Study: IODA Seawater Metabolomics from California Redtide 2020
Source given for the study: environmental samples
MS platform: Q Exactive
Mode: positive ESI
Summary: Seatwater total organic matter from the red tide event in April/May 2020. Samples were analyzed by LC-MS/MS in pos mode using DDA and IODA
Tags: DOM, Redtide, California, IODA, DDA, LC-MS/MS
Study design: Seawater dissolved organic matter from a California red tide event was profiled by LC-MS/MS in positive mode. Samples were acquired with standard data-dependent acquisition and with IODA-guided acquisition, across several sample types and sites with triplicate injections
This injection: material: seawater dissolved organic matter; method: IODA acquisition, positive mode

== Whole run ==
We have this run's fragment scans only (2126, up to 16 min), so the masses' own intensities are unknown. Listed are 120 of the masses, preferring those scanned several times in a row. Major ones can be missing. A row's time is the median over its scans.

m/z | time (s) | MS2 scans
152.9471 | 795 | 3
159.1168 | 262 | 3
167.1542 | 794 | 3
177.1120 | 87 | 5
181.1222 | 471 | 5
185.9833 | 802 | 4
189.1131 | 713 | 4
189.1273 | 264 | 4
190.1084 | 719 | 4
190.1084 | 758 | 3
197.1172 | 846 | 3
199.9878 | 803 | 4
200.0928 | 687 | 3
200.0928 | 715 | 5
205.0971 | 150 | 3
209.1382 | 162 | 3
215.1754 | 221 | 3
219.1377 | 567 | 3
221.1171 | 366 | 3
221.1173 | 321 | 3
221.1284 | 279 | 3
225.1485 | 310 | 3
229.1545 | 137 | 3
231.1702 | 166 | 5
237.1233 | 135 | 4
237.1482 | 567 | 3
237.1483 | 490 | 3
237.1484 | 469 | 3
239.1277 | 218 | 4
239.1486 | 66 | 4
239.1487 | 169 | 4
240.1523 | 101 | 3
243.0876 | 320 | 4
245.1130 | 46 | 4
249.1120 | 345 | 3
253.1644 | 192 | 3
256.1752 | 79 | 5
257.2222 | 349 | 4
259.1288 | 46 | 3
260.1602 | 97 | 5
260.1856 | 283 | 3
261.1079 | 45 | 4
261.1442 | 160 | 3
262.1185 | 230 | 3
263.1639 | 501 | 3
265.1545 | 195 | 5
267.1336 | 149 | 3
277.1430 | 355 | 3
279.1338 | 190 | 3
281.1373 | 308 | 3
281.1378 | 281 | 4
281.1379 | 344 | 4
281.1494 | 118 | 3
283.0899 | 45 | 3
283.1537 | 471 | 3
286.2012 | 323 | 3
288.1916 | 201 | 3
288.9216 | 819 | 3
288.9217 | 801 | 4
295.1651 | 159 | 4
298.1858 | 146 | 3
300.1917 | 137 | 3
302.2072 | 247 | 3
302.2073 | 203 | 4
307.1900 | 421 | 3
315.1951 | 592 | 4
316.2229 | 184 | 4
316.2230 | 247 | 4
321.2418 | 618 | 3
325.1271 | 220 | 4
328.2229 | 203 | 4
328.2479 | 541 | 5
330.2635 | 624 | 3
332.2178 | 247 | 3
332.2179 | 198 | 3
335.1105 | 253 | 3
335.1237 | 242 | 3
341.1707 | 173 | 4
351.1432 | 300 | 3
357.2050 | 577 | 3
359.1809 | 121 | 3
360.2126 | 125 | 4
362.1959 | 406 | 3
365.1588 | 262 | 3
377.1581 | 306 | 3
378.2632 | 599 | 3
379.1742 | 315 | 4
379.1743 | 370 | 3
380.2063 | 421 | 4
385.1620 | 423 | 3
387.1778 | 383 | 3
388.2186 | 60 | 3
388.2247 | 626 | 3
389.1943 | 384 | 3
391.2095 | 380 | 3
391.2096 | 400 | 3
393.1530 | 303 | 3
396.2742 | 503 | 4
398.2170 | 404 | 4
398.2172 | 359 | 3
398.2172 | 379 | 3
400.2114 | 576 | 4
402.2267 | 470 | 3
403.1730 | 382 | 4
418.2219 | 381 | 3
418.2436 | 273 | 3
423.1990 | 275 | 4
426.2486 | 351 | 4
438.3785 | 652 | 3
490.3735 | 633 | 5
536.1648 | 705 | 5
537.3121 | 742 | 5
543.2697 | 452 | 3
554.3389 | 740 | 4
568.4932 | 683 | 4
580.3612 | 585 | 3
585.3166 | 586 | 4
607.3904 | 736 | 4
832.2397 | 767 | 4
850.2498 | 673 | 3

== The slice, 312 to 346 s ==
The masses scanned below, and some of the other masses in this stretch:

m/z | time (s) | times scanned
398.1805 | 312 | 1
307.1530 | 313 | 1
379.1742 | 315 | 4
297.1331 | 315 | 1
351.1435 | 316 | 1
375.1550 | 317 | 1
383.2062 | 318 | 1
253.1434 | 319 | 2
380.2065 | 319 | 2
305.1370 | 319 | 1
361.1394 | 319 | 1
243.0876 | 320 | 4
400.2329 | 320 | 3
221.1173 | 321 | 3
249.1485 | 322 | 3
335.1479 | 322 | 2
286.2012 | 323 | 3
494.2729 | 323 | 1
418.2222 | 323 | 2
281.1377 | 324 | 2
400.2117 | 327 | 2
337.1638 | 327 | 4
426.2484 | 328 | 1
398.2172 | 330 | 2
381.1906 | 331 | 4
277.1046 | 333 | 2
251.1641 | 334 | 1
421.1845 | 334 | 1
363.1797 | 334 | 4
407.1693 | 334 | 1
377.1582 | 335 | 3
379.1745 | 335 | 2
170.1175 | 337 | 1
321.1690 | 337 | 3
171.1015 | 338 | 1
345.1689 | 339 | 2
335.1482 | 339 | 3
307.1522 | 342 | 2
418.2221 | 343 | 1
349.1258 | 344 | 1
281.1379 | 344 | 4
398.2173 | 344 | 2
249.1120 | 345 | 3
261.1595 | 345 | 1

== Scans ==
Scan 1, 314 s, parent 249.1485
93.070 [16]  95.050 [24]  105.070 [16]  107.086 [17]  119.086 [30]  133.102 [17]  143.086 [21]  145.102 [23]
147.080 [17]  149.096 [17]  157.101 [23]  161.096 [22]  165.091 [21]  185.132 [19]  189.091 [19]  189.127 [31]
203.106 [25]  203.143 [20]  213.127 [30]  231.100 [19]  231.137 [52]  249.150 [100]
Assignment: Mass differences fit 2 H2O to 213.127, CH2O2 to 203.143, C2H6O to 203.106, C2H4O2 to 189.127. Assigned product ions: 213.127 C15H17O+, 203.106 C13H15O2+, 189.127 C13H17O+, 157.101 C12H13+, 119.086 C9H11+, 95.050 C6H7O+. C15H21O3+; most likely C15H20O3 as [M+H]+. No structure assigned. Confidence 0.79. Class: Prenol lipids.

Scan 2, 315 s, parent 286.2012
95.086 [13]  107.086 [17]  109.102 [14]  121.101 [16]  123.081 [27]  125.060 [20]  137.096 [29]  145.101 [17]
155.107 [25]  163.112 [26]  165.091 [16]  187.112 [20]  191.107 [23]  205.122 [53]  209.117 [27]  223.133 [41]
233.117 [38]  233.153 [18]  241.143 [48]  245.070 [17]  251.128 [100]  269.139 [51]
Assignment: Mass differences fit C2H7N to 241.143. Best ion formula, uncertain: C15H28NO4+. Confidence 0.59.

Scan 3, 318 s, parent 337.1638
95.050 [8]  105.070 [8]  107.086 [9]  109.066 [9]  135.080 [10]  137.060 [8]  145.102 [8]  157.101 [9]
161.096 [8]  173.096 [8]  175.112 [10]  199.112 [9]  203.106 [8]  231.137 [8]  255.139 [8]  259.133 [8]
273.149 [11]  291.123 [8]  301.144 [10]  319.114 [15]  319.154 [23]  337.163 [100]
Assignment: Mass differences fit H2O to 319.154, 2 H2O to 301.144, CH2O2 + H2O to 273.149, C6H10O5 to 175.112. By mass alone: 157.101 C12H13+, 137.060 C8H9O2+, 107.086 C8H11+, 105.070 C8H9+, 95.050 C6H7O+. Formula: undetermined. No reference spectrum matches.

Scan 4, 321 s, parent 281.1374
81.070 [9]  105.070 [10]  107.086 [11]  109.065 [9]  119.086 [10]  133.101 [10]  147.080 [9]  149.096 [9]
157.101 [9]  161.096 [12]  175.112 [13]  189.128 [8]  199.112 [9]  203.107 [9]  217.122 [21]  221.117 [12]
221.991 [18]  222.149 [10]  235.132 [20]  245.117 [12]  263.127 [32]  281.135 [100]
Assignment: Mass differences fit H2O to 263.127, 2 H2O to 245.117, CH2O2 to 235.132, CH2O2 + H2O to 217.122. By mass alone: 149.096 C10H13O+, 147.080 C10H11O+, 119.086 C9H11+, 107.086 C8H11+, 105.070 C8H9+. Formula: undetermined. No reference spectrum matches.

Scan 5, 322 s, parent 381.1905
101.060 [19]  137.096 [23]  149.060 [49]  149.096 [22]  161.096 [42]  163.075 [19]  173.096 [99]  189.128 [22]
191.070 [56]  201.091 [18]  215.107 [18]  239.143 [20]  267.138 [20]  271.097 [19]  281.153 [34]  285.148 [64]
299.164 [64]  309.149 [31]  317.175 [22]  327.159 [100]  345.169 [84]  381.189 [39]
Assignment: C20H29O7+; most likely C20H28O7 as [M+H]+. No structure assigned. Confidence 0.93.

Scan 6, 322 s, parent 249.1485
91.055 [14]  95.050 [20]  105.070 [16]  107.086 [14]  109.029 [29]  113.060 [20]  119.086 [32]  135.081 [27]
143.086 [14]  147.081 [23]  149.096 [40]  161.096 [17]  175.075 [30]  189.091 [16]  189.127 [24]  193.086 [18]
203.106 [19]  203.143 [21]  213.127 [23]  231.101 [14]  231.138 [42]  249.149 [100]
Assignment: C15H21O3+; most likely C15H20O3 as [M+H]+. No structure assigned. Confidence 0.83.

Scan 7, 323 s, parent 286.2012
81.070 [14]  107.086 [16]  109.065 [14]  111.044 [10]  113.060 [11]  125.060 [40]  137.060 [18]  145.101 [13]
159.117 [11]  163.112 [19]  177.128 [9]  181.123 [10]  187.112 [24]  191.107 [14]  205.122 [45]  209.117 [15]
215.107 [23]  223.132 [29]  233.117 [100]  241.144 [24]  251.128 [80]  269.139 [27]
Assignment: Mass differences fit C2H7N to 241.144. Peaks explained: 241.144 C13H21O4+, 223.132 C13H19O3+, 205.122 C13H17O2+, 125.060 C7H9O2+. Best ion formula, uncertain: C15H28NO4+. Confidence 0.65.

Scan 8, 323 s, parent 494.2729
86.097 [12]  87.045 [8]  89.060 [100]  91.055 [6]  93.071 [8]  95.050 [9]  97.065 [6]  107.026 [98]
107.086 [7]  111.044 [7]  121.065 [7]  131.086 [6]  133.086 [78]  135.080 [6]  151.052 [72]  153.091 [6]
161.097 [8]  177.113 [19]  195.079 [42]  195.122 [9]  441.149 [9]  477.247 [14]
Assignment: Mass differences fit NH3 to 477.247. Tentatively OCCOCCOCCOCCOCCOCCOCCOCCOCCOCCCl (C20H41ClO10, [M+NH4]+). Confidence 0.64. Class: Organooxygen compounds.
Possible structures for C20H41ClO10 [M+NH4]+ (probability): 0.64 OCCOCCOCCOCCOCCOCCOCCOCCOCCOCCCl; 0.36 not listed

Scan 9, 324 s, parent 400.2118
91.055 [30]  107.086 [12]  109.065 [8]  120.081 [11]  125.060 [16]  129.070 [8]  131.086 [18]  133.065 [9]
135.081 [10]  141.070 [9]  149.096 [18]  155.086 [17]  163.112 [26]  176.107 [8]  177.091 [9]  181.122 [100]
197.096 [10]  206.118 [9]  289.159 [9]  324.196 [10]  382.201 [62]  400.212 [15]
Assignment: Assigned ions: 382.201 C23H28NO4+, 181.122 C11H17O2+, 163.112 C11H15O+, 91.055 C7H7+. Best ion formula, uncertain: C23H30NO5+. Confidence 0.82.

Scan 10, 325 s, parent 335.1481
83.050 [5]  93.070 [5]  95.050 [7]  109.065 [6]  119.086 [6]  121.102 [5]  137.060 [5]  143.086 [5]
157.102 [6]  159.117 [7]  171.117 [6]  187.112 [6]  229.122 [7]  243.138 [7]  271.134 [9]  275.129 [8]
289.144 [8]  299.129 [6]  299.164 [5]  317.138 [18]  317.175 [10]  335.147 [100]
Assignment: Mass differences fit H2O to 317.138, CH2O2 to 289.144, C2H4O2 to 275.129, CH2O2 + H2O to 271.134. By mass alone: 171.117 C13H15+, 157.102 C12H13+, 119.086 C9H11+, 109.065 C7H9O+, 95.050 C6H7O+. Formula: undetermined. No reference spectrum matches.

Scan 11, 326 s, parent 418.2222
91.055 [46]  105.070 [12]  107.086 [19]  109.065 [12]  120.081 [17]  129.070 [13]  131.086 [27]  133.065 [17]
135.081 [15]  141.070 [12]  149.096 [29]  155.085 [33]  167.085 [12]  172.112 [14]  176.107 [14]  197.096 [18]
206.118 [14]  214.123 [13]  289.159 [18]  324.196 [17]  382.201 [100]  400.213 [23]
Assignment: Ion formula C23H32NO6+; adduct and structure open. Confidence 0.99.

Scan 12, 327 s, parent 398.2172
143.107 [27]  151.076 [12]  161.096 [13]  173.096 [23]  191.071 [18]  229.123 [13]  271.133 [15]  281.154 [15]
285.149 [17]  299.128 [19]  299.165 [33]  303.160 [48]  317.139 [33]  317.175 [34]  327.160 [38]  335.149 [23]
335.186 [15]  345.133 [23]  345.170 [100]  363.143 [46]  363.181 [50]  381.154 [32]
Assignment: Assigned ions: 363.181 C20H27O6+, 345.170 C20H25O5+, 327.160 C20H23O4+, 303.160 C18H23O4+. C20H32NO7+; most likely C20H28O7 as [M+NH4]+. No structure assigned. Confidence 0.96.

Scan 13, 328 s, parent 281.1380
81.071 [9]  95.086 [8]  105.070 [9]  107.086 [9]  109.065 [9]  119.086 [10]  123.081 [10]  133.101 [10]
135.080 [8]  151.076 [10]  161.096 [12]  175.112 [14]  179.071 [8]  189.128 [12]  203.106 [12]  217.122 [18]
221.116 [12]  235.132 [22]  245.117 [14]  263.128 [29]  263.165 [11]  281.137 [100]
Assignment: Mass differences fit H2O to 263.128, 2 H2O to 245.117, CH2O2 to 235.132, CH2O2 + H2O to 217.122. By mass alone: 151.076 C9H11O2+, 119.086 C9H11+, 109.065 C7H9O+, 107.086 C8H11+, 105.070 C8H9+. Formula: undetermined. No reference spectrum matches.

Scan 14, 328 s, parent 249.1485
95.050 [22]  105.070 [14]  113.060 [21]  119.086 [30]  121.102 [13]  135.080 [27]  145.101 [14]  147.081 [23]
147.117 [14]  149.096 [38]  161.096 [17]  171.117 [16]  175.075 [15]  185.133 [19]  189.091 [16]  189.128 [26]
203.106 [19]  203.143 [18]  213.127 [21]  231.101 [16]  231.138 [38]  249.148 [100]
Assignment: Fragments: 231.138 C15H19O2+, 189.128 C13H17O+, 149.096 C10H13O+, 119.086 C9H11+. Ion formula C15H21O3+; adduct and structure open. Confidence 1.00.

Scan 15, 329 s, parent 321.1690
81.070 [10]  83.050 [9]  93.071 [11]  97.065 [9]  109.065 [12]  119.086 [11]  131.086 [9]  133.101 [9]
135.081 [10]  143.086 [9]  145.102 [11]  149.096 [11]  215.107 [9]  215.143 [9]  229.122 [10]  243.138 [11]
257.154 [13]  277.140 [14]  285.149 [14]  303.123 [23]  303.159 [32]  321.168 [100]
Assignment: Mass differences fit H2O to 303.159, 2 H2O to 285.149, CH2O2 + H2O to 257.154. By mass alone: 149.096 C10H13O+, 119.086 C9H11+, 109.065 C7H9O+, 93.071 C7H9+, 81.070 C6H9+. Formula: undetermined. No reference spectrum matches.

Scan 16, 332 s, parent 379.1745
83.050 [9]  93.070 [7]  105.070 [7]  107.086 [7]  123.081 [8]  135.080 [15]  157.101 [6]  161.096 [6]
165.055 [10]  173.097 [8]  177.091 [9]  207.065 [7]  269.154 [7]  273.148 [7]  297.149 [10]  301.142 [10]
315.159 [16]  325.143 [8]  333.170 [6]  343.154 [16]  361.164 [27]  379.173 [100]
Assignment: Mass differences fit 2 H2O to 343.154, CH2O2 to 333.170, CH2O2 + H2O to 315.159. By mass alone: 157.101 C12H13+, 107.086 C8H11+, 105.070 C8H9+, 93.070 C7H9+, 83.050 C5H7O+. Formula: undetermined. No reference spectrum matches.

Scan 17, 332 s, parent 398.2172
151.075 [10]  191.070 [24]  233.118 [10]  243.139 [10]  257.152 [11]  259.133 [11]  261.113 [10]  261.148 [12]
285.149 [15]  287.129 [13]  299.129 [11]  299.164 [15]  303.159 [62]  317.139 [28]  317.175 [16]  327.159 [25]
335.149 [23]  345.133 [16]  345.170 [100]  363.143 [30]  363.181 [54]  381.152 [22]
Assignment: C20H32NO7+; most likely C20H28O7 as [M+NH4]+. No structure assigned. Confidence 0.92.

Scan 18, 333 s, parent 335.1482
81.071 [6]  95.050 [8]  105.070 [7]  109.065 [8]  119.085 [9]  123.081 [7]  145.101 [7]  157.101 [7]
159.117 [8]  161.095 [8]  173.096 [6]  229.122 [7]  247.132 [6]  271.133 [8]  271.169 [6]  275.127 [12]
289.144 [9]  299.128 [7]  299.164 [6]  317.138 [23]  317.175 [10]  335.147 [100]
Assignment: Mass differences fit H2O to 317.138, CH2O2 to 289.144, C2H4O2 to 275.127, CH2O2 + H2O to 271.133. By mass alone: 157.101 C12H13+, 119.085 C9H11+, 109.065 C7H9O+, 105.070 C8H9+, 95.050 C6H7O+. Formula: undetermined. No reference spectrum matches.

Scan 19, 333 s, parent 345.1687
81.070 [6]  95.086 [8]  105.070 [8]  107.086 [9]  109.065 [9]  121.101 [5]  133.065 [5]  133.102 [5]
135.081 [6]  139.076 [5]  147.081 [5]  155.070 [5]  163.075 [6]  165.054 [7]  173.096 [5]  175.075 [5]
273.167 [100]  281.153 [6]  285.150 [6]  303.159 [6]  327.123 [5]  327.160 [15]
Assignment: Mass differences fit H2O to 327.160. Assigned ions: 327.160 C20H23O4+, 165.054 C9H9O3+, 109.065 C7H9O+, 107.086 C8H11+, 105.070 C8H9+, 95.086 C7H11+. Best ion formula, uncertain: C20H25O5+.

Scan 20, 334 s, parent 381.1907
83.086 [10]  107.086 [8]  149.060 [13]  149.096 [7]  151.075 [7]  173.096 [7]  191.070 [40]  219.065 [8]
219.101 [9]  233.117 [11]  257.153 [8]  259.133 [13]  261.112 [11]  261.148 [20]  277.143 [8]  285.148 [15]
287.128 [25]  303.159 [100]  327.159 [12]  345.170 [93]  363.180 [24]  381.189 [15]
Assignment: C20H29O7+; most likely C20H28O7 as [M+H]+. No structure assigned. Confidence 0.98.

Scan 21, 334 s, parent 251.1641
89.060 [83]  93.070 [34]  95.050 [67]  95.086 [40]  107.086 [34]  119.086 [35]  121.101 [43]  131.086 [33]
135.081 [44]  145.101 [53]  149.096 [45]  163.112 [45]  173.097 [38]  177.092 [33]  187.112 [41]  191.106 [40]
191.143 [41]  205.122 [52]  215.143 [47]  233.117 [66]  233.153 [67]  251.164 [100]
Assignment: Mass differences fit 2 H2O to 215.143, C2H6O to 205.122, C2H4O2 to 191.143. C15H23O3+; most likely C15H22O3 as [M+H]+. No structure assigned. Confidence 0.73.

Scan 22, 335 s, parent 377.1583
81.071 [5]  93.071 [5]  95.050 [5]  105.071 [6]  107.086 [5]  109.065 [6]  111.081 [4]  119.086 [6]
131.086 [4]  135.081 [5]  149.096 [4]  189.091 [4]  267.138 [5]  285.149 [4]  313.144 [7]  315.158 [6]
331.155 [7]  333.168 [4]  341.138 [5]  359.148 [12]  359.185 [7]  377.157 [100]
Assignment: Mass differences fit 2 H2O to 341.138, CO2 to 333.168, CH2O2 to 331.155, CH2O2 + H2O to 313.144. By mass alone: 119.086 C9H11+, 109.065 C7H9O+, 107.086 C8H11+, 105.071 C8H9+, 93.071 C7H9+. Formula: undetermined. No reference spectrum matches.

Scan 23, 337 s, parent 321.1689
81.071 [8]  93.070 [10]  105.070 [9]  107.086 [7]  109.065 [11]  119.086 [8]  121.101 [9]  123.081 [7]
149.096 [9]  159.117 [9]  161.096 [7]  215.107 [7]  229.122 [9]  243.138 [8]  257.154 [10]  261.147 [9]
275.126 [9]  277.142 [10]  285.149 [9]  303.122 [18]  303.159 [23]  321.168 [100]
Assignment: Mass differences fit H2O to 303.159, 2 H2O to 285.149, CH2O2 + H2O to 257.154, C6H10O5 to 159.117. By mass alone: 159.117 C12H15+, 149.096 C10H13O+, 109.065 C7H9O+, 105.070 C8H9+, 93.070 C7H9+. Formula: undetermined. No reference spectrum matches.

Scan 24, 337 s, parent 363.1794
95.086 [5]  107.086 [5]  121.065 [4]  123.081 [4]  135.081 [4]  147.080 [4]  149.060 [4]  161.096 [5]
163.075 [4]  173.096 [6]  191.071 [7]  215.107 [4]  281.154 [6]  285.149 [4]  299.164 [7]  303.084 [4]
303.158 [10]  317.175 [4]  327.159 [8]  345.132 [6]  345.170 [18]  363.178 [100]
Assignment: Mass differences fit H2O to 345.170, 2 H2O to 327.159, C2H4O2 to 303.158, CH2O2 + H2O to 299.164. By mass alone: 121.065 C8H9O+, 107.086 C8H11+, 95.086 C7H11+. Formula: undetermined. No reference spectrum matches.

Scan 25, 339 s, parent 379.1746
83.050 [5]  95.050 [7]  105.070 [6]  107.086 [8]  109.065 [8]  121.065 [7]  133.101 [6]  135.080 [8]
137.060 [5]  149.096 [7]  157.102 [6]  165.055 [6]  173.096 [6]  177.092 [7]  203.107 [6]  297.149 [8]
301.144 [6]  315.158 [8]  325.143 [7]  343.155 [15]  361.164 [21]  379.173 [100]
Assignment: Mass differences fit H2O to 361.164, 2 H2O to 343.155, 3 H2O to 325.143. By mass alone: 149.096 C10H13O+, 121.065 C8H9O+, 109.065 C7H9O+, 107.086 C8H11+, 95.050 C6H7O+. Formula: undetermined. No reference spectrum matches.

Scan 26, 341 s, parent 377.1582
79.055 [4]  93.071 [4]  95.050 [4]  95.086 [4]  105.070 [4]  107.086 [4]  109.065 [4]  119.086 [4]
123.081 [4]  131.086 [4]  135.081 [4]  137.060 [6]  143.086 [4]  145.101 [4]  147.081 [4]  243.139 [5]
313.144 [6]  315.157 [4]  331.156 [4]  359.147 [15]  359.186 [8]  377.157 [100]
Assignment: Mass differences fit H2O to 359.147, CH2O2 + H2O to 313.144. By mass alone: 109.065 C7H9O+, 105.070 C8H9+, 95.086 C7H11+, 95.050 C6H7O+, 79.055 C6H7+. Formula: undetermined. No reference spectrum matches.

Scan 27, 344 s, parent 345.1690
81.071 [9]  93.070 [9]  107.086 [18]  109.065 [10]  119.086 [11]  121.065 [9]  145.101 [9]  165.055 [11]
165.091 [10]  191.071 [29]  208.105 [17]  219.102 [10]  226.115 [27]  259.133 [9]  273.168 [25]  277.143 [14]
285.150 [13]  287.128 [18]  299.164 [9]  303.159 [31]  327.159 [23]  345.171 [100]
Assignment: Ion formula C20H25O5+; adduct and structure open. Confidence 0.99.

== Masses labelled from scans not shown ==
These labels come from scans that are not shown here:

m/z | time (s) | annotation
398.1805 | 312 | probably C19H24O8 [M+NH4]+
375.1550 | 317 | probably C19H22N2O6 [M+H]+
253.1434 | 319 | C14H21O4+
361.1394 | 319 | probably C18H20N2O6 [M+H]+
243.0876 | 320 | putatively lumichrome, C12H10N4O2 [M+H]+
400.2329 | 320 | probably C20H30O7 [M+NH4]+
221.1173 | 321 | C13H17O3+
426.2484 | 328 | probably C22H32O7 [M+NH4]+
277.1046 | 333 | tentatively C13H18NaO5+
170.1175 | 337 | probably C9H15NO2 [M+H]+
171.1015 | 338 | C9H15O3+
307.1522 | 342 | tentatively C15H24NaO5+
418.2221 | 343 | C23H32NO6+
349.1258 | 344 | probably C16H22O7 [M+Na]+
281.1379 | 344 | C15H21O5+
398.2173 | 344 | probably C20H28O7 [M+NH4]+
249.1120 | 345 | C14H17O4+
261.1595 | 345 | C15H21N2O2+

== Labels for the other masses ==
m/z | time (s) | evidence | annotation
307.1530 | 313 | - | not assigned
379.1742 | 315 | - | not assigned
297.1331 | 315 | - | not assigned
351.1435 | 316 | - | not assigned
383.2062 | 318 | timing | probably [M+H]+ of the molecule that gives 400.2329 (C20H30O7)
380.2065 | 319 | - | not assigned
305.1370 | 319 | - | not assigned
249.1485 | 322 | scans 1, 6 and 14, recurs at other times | probably C15H20O3 [M+H]+ (perhaps background, or a peak's tail)
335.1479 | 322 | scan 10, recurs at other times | not assigned (perhaps background, or a peak's tail)
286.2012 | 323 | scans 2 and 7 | tentatively C15H28NO4+
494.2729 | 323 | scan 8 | tentatively OCCOCCOCCOCCOCCOCCOCCOCCOCCOCCCl, C20H41ClO10 [M+NH4]+, usually a lab contaminant
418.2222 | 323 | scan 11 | C23H32NO6+
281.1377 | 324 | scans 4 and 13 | not assigned
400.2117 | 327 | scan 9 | tentatively C23H30NO5+
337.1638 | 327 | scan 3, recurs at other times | not assigned (perhaps background, or a peak's tail)
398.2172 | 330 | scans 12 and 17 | probably C20H28O7 [M+NH4]+
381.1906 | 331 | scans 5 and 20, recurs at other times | probably C20H28O7 [M+H]+ (perhaps background, or a peak's tail)
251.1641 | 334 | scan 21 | probably C15H22O3 [M+H]+
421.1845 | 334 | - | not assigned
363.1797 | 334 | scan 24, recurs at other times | not assigned (perhaps background, or a peak's tail)
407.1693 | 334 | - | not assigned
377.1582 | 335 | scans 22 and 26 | not assigned
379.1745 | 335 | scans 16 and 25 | not assigned
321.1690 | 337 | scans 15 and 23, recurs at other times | not assigned (perhaps background, or a peak's tail)
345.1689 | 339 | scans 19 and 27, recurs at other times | tentatively C20H25O5+ (perhaps background, or a peak's tail)
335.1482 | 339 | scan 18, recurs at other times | not assigned (perhaps background, or a peak's tail)

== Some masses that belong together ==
- At 320 s, 2 masses probably come from one molecule, C20H30O7: 400.2329 [M+NH4]+ and 383.2062 [M+H]+.